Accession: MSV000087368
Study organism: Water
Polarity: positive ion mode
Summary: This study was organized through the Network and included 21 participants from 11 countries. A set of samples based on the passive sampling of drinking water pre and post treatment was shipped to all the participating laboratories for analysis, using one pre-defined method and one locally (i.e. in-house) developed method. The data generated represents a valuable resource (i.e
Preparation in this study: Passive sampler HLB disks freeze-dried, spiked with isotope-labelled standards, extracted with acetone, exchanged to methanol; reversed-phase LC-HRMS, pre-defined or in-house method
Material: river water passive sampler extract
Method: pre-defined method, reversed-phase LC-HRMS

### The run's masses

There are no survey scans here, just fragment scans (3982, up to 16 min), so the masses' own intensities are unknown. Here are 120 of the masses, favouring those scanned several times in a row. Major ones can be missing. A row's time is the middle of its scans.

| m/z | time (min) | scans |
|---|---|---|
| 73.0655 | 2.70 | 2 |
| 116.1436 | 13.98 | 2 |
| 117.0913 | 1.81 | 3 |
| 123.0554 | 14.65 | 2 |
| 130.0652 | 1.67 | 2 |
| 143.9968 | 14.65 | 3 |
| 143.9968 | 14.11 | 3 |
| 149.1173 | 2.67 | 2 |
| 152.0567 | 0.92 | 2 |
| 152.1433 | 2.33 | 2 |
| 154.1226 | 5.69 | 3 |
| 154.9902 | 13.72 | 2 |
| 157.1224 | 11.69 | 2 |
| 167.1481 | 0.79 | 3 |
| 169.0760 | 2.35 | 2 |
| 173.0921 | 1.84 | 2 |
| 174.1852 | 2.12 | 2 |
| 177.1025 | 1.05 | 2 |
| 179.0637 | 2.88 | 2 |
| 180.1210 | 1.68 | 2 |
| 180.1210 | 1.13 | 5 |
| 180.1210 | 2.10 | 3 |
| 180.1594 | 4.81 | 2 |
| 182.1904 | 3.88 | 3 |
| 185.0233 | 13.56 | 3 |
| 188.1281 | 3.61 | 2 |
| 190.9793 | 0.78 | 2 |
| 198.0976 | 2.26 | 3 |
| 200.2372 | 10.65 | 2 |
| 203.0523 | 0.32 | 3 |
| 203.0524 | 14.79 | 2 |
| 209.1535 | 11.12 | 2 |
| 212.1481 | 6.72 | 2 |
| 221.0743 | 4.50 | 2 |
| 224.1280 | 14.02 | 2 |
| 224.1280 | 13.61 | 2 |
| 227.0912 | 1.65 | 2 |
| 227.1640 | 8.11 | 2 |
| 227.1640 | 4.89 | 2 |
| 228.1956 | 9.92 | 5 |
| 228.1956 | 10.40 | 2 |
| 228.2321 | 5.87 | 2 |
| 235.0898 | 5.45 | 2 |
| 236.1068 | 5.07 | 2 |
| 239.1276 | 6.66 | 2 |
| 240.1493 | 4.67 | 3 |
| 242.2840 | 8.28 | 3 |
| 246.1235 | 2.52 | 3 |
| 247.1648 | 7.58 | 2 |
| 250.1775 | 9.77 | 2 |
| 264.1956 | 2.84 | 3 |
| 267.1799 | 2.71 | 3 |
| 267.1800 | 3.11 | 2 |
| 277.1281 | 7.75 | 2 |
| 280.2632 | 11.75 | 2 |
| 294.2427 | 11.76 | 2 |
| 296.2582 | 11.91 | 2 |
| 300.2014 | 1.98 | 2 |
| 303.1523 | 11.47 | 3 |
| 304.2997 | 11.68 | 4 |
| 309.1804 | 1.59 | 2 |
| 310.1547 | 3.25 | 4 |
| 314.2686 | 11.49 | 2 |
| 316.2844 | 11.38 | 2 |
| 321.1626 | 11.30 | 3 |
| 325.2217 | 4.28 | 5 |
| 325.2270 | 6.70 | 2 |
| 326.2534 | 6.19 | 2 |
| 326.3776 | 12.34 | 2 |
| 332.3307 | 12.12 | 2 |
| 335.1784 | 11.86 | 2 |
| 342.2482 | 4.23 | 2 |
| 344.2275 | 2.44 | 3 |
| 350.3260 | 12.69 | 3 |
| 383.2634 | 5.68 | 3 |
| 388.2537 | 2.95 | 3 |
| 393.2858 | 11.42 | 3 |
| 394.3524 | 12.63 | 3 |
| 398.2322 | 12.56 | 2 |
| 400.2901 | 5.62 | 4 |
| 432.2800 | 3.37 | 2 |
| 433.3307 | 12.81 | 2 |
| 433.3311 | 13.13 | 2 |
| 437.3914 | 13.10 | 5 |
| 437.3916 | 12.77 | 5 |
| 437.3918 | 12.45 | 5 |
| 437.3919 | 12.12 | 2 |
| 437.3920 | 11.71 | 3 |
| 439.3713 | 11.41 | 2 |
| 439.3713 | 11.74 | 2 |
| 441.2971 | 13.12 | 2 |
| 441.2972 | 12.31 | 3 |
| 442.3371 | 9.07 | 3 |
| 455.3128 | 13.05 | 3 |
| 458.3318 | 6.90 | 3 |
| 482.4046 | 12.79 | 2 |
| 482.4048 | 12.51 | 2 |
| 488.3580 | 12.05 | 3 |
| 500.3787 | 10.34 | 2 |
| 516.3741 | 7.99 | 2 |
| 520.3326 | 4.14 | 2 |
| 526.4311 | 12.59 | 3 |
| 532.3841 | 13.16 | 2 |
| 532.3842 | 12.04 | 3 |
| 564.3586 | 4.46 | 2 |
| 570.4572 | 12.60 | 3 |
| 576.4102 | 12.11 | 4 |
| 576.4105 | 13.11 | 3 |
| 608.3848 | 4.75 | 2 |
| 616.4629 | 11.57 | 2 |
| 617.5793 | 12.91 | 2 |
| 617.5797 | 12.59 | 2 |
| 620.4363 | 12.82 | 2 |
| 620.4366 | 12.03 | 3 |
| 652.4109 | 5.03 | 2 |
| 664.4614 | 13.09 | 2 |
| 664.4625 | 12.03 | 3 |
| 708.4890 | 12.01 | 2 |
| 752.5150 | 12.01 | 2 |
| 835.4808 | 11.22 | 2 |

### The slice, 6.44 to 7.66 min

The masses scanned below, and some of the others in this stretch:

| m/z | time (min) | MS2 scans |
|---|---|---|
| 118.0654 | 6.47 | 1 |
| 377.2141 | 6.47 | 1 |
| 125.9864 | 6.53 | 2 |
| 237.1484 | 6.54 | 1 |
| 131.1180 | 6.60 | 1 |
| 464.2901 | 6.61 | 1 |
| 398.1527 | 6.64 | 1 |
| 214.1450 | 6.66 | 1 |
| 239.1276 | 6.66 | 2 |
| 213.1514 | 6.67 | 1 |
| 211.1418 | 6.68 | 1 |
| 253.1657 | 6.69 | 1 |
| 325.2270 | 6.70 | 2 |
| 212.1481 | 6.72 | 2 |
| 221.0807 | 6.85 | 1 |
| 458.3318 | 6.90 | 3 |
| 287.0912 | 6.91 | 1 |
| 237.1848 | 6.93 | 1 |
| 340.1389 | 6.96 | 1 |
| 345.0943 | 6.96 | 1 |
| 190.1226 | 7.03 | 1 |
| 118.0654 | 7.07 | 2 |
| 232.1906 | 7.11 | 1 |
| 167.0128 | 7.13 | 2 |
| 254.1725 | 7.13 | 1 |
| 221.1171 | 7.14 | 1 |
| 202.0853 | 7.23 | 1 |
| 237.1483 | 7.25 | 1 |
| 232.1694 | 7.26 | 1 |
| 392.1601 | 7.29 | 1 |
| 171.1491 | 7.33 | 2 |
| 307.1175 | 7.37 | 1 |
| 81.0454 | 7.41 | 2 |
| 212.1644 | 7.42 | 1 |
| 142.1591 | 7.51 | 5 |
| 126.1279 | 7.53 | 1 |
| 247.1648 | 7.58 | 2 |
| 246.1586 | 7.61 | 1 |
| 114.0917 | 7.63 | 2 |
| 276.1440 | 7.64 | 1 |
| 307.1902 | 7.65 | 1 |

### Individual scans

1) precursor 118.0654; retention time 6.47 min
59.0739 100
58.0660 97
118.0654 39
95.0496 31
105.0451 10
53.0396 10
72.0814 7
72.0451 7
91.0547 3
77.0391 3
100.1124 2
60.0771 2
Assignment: Composition C8H8N+; not identified further.

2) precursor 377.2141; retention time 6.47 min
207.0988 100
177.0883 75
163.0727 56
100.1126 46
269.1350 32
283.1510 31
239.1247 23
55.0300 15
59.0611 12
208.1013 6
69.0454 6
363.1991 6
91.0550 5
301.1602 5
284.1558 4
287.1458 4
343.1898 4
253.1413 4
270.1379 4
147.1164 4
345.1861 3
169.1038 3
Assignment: C14H28N6O6, seen as [M+H]+; assigned to COCN(CO)c1nc(N(COC)COC)nc(N(COC)COC)n1. Likely class: Organonitrogen compounds.
Annotated peaks:
- 55.0300 = C2H3N2+
- 59.0611 = C2H7N2+
- 69.0454 = C3H5N2+
- 91.0550 = C7H7+
- 100.1126 = C6H14N+
- 163.0727 = C6H7N6+
- 239.1247 = C8H19N2O6+ loss of C6H10N4
- 283.1510 = C11H19N6O3+
- 363.1991 = C13H27N6O6+ loss of CH2
Possible structures for C14H28N6O6 [M+H]+ (probability):
- 0.92 COCN(CO)c1nc(N(COC)COC)nc(N(COC)COC)n1
- 0.08 something else

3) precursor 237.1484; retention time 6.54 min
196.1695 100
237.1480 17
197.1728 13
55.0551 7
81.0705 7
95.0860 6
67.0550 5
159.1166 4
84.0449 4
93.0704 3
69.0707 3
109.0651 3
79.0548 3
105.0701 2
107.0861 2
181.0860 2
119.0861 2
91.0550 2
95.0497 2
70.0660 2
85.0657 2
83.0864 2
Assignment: Ion C14H21O3+, likely [M+H]+ of C14H20O3; structure open. Much of the strong signal is not assigned to this ion.

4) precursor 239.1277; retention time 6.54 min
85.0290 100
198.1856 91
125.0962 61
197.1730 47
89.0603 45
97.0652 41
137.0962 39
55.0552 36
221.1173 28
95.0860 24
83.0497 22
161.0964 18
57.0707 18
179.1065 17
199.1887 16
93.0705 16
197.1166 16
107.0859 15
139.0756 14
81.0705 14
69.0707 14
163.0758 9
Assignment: Ion C13H19O4+, likely [M+H]+ of C13H18O4; structure open.
Annotated peaks:
- 55.0552 = C4H7+ loss of C9H12O4
- 57.0707 = C4H9+ loss of C9H10O4
- 69.0707 = C5H9+ loss of C8H10O4
- 81.0705 = C6H9+ loss of C7H10O4
- 83.0497 = C5H7O+ loss of C8H12O3
- 85.0290 = C4H5O2+ loss of C9H14O2
- 89.0603 = C4H9O2+ loss of C9H10O2
- 93.0705 = C7H9+ loss of C6H10O4
- 95.0860 = C7H11+ loss of C6H8O4
- 97.0652 = C6H9O+ loss of C7H10O3
- 107.0859 = C8H11+ loss of C5H8O4
- 125.0962 = C8H13O+ loss of C5H6O3
- 137.0962 = C9H13O+ loss of C4H6O3
- 139.0756 = C8H11O2+ loss of C5H8O2
- 161.0964 = C11H13O+ loss of C2H6O3
- 163.0758 = C10H11O2+ loss of C3H8O2
- 179.1065 = C11H15O2+ loss of C2H4O2
- 221.1173 = C13H17O3+ loss of H2O

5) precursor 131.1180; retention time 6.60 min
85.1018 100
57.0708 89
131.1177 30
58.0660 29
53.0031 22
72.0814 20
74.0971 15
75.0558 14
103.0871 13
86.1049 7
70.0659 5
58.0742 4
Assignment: Ion C6H15N2O+, likely [M+H]+ of C6H14N2O; structure open.
Annotated peaks:
- 53.0031 = C3HO+
- 57.0708 = C4H9+ loss of C2H6N2O
- 58.0660 = C3H8N+ loss of C3H7NO
- 70.0659 = C4H8N+ loss of C2H7NO
- 72.0814 = C4H10N+ loss of C2H5NO
- 74.0971 = C4H12N+ loss of C2H3NO
- 75.0558 = C2H7N2O+ loss of C4H8
- 103.0871 = C4H11N2O+ loss of C2H4
- 131.1177 = C6H15N2O+ (precursor)
Possible structures for C6H14N2O [M+H]+ (probability):
- 0.31 N-butyl-N-ethylnitrous amide, CCCCN(CC)N=O
- 0.69 something else

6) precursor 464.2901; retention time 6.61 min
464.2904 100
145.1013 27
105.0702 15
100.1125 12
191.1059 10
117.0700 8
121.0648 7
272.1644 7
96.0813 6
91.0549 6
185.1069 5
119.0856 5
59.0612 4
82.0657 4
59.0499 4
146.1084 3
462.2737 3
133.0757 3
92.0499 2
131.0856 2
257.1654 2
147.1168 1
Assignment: C28H37N3O3, [M+H]+: Bilastine or an isomer (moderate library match). CCOCCn1c(C2CCN(CCc3ccc(C(C)(C)C(=O)O)cc3)CC2)nc2ccccc21. Class: Organoheterocyclic compounds / Benzimidazoles.
Annotated peaks:
- 82.0657 = C5H8N+
- 91.0549 = C7H7+
- 92.0499 = C6H6N+
- 96.0813 = C6H10N+
- 105.0702 = C8H9+
- 117.0700 = C9H9+
- 119.0856 = C9H11+
- 121.0648 = C8H9O+
- 131.0856 = C10H11+
- 133.0757 = C8H9N2+
- 145.1013 = C11H13+
- 146.1084 = C11H14+•
- 147.1168 = C11H15+
- 185.1069 = C12H13N2+
- 191.1059 = C10H13N3O+•
- 257.1654 = C16H21N2O+
- 272.1644 = C17H22NO2+ loss of C11H16N2O
- 464.2904 = C28H38N3O3+ (precursor)

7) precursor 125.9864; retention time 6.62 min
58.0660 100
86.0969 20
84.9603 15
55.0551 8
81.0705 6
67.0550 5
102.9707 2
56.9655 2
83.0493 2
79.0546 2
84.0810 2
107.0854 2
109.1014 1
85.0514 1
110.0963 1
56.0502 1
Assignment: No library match. No confident formula.

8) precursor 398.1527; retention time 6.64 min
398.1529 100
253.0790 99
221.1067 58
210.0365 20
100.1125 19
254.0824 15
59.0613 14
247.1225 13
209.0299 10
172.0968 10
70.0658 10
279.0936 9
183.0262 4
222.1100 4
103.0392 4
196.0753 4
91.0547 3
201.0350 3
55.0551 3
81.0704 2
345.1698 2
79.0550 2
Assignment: Likely O=C(O)COCCN1CCN(C2=Nc3ccccc3Sc3ccccc32)CC1 (C21H23N3O3S, [M+H]+). Likely class: Benzothiazepines.
Annotated peaks:
- 59.0613 = C2H7N2+
- 70.0658 = C4H8N+
- 100.1125 = C6H14N+
- 172.0968 = C8H14NO3+
- 183.0262 = C12H7S+
- 209.0299 = C13H7NS+•
- 253.0790 = C15H13N2S+ loss of C6H11NO3
- 398.1529 = C21H24N3O3S+ (precursor)
Possible structures for C21H23N3O3S [M+H]+ (probability):
- 0.71 O=C(O)COCCN1CCN(C2=Nc3ccccc3Sc3ccccc32)CC1
- 0.29 something else

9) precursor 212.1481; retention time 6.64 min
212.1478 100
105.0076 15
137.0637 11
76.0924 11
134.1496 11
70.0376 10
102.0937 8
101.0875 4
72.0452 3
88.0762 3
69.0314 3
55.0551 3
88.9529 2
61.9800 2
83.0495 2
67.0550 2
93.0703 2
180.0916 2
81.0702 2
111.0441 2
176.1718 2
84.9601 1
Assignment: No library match. No confident formula. Fragments with one fitting formula: 93.0703 C7H9+, 81.0702 C6H9+.

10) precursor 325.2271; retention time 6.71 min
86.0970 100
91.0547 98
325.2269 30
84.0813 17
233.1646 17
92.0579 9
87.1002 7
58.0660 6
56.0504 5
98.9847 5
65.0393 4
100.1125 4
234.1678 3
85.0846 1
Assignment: Level 2: Denatonium | C21H29N2O | [M]+ | CC[N+](CC)(CC(=O)Nc1c(C)cccc1C)Cc1ccccc1. Belongs to Organic acids and derivatives > Carboxylic acids and derivatives.
Annotated peaks:
- 56.0504 = C3H6N+
- 58.0660 = C3H8N+
- 84.0813 = C5H10N+
- 86.0970 = C5H12N+
- 91.0547 = C7H7+ benzyl/tropylium
- 233.1646 = C14H21N2O+ loss of C7H8
- 325.2269 = C21H29N2O+ (precursor)

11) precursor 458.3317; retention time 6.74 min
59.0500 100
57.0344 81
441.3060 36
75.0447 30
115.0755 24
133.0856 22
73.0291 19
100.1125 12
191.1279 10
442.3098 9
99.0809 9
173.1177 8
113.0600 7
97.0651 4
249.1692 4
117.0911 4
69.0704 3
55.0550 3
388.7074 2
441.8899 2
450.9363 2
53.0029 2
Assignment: Ion C21H48NO9+, likely [M+NH4]+ of C21H44O9; structure open. Likely class: Organooxygen compounds.
Annotated peaks:
- 57.0344 = C3H5O+
- 59.0500 = C3H7O+
- 73.0291 = C3H5O2+
- 75.0447 = C3H7O2+
- 99.0809 = C6H11O+
- 113.0600 = C6H9O2+
- 115.0755 = C6H11O2+
- 133.0856 = C6H13O3+
- 173.1177 = C9H17O3+
- 191.1279 = C9H19O4+
- 441.3060 = C21H45O9+ loss of NH3
Possible structures for C21H44O9 [M+NH4]+ (probability):
- 0.18 CC(O)COC(C)COCC(COCC(C)OCC(C)O)OCC(C)OCC(C)O
- 0.09 CC(CO)OCC(C)OCC(C)OCC(C)OCC(C)OCC(C)OCC(O)CO
- 0.05 CC(O)COC(CO)COC(C)COC(C)COC(C)COC(C)COC(C)CO (in silico)
- 0.68 something else

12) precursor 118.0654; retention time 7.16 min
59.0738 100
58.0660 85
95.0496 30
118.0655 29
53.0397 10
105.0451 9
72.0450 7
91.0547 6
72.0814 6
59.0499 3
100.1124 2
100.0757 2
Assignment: Composition C8H8N+; not identified further.

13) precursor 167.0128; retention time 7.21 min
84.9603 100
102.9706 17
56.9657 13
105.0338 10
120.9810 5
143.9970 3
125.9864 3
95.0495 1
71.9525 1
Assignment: Likely inorganic or metal-containing ion.

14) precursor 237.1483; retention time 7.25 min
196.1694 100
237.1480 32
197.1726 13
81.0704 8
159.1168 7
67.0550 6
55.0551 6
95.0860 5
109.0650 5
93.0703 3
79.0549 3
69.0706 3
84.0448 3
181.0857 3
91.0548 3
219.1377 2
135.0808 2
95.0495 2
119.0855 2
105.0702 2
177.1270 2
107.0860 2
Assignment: Ion C14H21O3+, likely [M+H]+ of C14H20O3; structure open. Much of the strong signal is not assigned to this ion.

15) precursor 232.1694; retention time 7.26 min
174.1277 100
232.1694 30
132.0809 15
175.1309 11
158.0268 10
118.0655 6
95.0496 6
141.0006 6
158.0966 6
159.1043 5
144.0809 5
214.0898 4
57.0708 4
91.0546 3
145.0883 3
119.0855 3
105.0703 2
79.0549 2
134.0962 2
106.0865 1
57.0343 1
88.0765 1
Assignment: Ion C15H22NO+, likely [M+H]+ of C15H21NO; structure open.
Annotated peaks:
- 95.0496 = C6H7O+ loss of C9H15N
- 118.0655 = C8H8N+ loss of C7H14O
- 132.0809 = C9H10N+ loss of C6H12O
- 144.0809 = C10H10N+ loss of C5H12O
- 158.0966 = C11H12N+ loss of C4H10O
- 174.1277 = C12H16N+ loss of C3H6O
- 232.1694 = C15H22NO+ (precursor)

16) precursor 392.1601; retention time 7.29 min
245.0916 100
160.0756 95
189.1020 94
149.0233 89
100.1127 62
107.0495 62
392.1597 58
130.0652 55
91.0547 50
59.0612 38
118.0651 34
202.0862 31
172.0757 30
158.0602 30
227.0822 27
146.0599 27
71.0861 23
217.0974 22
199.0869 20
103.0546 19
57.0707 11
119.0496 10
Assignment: Best ion formula, uncertain: C22H22N3O4+.
Annotated peaks:
- 57.0707 = C4H9+
- 59.0612 = C2H7N2+
- 71.0861 = C5H11+
- 91.0547 = C7H7+
- 100.1127 = C6H14N+
- 103.0546 = C8H7+
- 107.0495 = C7H7O+
- 118.0651 = C8H8N+
- 119.0496 = C8H7O+
- 130.0652 = C9H8N+
- 146.0599 = C9H8NO+
- 149.0233 = C8H5O3+
- 158.0602 = C10H8NO+
- 160.0756 = C10H10NO+
- 172.0757 = C11H10NO+
- 189.1020 = C11H13N2O+
- 199.0869 = C12H11N2O+ loss of C10H11NO3
- 202.0862 = C12H12NO2+ loss of C10H10N2O2
- 217.0974 = C12H13N2O2+ loss of C10H9NO2
- 227.0822 = C13H11N2O2+ loss of C9H11NO2
- 245.0916 = C13H13N2O3+ loss of C9H9NO
- 392.1597 = C22H22N3O4+ (precursor)
Possible structures for C22H21N3O4 [M+H]+ (probability):
- 0.21 N#CCCOc1ccc(C2OC(c3c[nH]c4ccccc34)C(=O)NC2CO)cc1
- 0.05 N#CCCOc1ccc(C(O)C2COC(c3c[nH]c4ccccc34)C(=O)N2)cc1
- 0.74 something else

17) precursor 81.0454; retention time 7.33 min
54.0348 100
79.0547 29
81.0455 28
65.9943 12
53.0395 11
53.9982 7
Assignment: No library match. No confident formula. Precursor loses HCN to 54.0348.

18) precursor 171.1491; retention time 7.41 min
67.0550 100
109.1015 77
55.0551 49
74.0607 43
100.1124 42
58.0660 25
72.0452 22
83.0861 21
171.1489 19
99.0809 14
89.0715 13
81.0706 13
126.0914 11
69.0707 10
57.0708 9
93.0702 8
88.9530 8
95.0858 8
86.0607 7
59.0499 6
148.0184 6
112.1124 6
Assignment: Ion C9H19N2O+, likely [M+H]+ of C9H18N2O; structure open.
Annotated peaks:
- 55.0551 = C4H7+ loss of C5H12N2O
- 57.0708 = C4H9+ loss of C5H10N2O
- 58.0660 = C3H8N+ loss of C6H11NO
- 59.0499 = C3H7O+ loss of C6H12N2
- 67.0550 = C5H7+ loss of C4H12N2O
- 69.0707 = C5H9+ loss of C4H10N2O
- 72.0452 = C3H6NO+ loss of C6H13N
- 74.0607 = C3H8NO+ loss of C6H11N
- 81.0706 = C6H9+ loss of C3H10N2O
- 83.0861 = C6H11+ loss of C3H8N2O
- 86.0607 = C4H8NO+ loss of C5H11N
- 89.0715 = C3H9N2O+ loss of C6H10
- 93.0702 = C7H9+
- 95.0858 = C7H11+ loss of C2H8N2O
- 99.0809 = C6H11O+ loss of C3H8N2
- 100.1124 = C6H14N+ loss of C3H5NO
- 109.1015 = C8H13+ loss of CH6N2O
- 112.1124 = C7H14N+ loss of C2H5NO
- 126.0914 = C7H12NO+ loss of C2H7N
- 171.1489 = C9H19N2O+ (precursor)

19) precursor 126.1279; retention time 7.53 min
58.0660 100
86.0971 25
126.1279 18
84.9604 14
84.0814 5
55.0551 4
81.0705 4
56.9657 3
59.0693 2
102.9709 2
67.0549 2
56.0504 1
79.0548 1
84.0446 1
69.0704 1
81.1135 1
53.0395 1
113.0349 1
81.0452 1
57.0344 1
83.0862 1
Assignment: Best ion formula, uncertain: C8H16N+.
Annotated peaks:
- 55.0551 = C4H7+ loss of C4H9N
- 58.0660 = C3H8N+ loss of C5H8
- 81.0705 = C6H9+ loss of C2H7N
- 84.0814 = C5H10N+ loss of C3H6
- 86.0971 = C5H12N+ loss of C3H4
- 126.1279 = C8H16N+ (precursor)

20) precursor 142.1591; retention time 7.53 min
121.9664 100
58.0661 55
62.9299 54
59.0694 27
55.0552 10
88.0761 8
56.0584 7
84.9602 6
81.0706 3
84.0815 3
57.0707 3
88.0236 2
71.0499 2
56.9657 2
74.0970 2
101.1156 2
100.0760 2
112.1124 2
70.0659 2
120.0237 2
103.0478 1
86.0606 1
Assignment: Composition C9H20N+; not identified further. A better scan would help confirm this. Much of the strong signal is not assigned to this ion.

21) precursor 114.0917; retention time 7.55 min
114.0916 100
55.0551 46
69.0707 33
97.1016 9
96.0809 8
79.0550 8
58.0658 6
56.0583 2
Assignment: Likely Caprolactam, OC1=NCCCCC1 (C6H11NO, [M+H]+).
Annotated peaks:
- 55.0551 = C4H7+ loss of C2H5NO
- 58.0658 = C3H8N+ loss of C3H4O
- 69.0707 = C5H9+ loss of CH3NO
- 79.0550 = C6H7+ loss of H2O + NH3
- 96.0809 = C6H10N+ loss of H2O
- 114.0916 = C6H12NO+ (precursor)
Possible structures for C6H11NO [M+H]+ (probability):
- 0.79 Caprolactam, OC1=NCCCCC1
- 0.21 something else

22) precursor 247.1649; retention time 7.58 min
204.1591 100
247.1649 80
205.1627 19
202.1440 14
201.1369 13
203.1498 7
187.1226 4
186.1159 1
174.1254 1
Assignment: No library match. No confident formula. Precursor loses HNCO to 204.1591, CH3NO to 202.1440.

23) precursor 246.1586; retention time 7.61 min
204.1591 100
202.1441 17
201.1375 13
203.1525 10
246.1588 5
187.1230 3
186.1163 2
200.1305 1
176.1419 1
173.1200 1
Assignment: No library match. No confident formula. Precursor loses HNCO to 203.1525, CH3NO to 201.1375.

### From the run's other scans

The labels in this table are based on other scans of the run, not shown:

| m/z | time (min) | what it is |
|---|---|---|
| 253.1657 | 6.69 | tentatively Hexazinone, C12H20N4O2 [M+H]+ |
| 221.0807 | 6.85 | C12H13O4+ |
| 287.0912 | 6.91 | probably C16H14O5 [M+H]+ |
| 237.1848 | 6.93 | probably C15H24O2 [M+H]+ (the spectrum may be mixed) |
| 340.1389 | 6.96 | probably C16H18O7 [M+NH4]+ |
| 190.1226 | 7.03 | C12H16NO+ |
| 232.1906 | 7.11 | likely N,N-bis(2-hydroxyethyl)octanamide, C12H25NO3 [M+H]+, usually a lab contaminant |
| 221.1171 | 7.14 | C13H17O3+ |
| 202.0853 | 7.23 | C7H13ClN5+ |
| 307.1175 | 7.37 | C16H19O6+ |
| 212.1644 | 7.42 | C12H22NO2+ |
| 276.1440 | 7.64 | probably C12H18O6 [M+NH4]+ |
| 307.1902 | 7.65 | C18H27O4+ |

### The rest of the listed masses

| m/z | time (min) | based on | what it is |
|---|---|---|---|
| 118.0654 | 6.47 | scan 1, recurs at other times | probably C8H8N+ (perhaps background, or a peak's tail) |
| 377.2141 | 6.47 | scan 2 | COCN(CO)c1nc(N(COC)COC)nc(N(COC)COC)n1, C14H28N6O6 [M+H]+, usually a lab contaminant |
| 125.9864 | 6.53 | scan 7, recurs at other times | unknown (perhaps background, or a peak's tail) |
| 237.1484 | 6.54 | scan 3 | probably C14H20O3 [M+H]+ (the spectrum may be mixed) |
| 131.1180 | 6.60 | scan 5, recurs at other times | probably C6H14N2O [M+H]+ (perhaps background, or a peak's tail) |
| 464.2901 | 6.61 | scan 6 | tentatively Bilastine or an isomer, C28H37N3O3 [M+H]+ |
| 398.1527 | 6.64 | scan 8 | likely O=C(O)COCCN1CCN(C2=Nc3ccccc3Sc3ccccc32)CC1, C21H23N3O3S [M+H]+ |
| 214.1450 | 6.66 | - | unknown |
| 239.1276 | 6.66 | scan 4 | probably C13H18O4 [M+H]+ |
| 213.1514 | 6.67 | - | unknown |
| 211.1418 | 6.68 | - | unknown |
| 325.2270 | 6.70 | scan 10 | putatively Denatonium, C21H29N2O [M]+, usually a lab contaminant |
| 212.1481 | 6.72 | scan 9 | unknown |
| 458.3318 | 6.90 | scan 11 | probably C21H44O9 [M+NH4]+ |
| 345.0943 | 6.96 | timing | probably [M+Na]+ of the molecule that gives 340.1389 (C16H18O7) |
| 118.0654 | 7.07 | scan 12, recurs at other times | probably C8H8N+ (perhaps background, or a peak's tail) |
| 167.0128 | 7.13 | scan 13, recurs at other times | probably an inorganic or metal-containing ion (perhaps background, or a peak's tail) |
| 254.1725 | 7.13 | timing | probably [M+Na]+ of the molecule that gives 232.1906 (likely N,N-bis(2-hydroxyethyl)octanamide), usually a lab contaminant |
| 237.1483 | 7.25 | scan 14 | probably C14H20O3 [M+H]+ (the spectrum may be mixed) |
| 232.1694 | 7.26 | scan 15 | probably C15H21NO [M+H]+ |
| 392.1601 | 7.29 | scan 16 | tentatively C22H22N3O4+ |
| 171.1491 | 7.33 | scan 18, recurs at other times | probably C9H18N2O [M+H]+ (perhaps background, or a peak's tail) |
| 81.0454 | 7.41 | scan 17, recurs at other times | unknown (perhaps background, or a peak's tail) |
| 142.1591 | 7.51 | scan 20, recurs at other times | probably C9H20N+ (the spectrum may be mixed) (perhaps background, or a peak's tail) |
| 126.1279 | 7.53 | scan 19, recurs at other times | tentatively C8H16N+ (perhaps background, or a peak's tail) |
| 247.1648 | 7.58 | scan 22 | unknown |
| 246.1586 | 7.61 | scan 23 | unknown |
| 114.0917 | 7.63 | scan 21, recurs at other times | likely Caprolactam, C6H11NO [M+H]+, usually a lab contaminant (perhaps background, or a peak's tail) |

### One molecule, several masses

- At 6.96 min, 2 masses probably come from one molecule, C16H18O7: 340.1389 [M+NH4]+ and 345.0943 [M+Na]+.
- At 7.11 min, 2 masses probably come from one molecule, likely N,N-bis(2-hydroxyethyl)octanamide (C12H25NO3), usually a lab contaminant: 232.1906 [M+H]+ and 254.1725 [M+Na]+.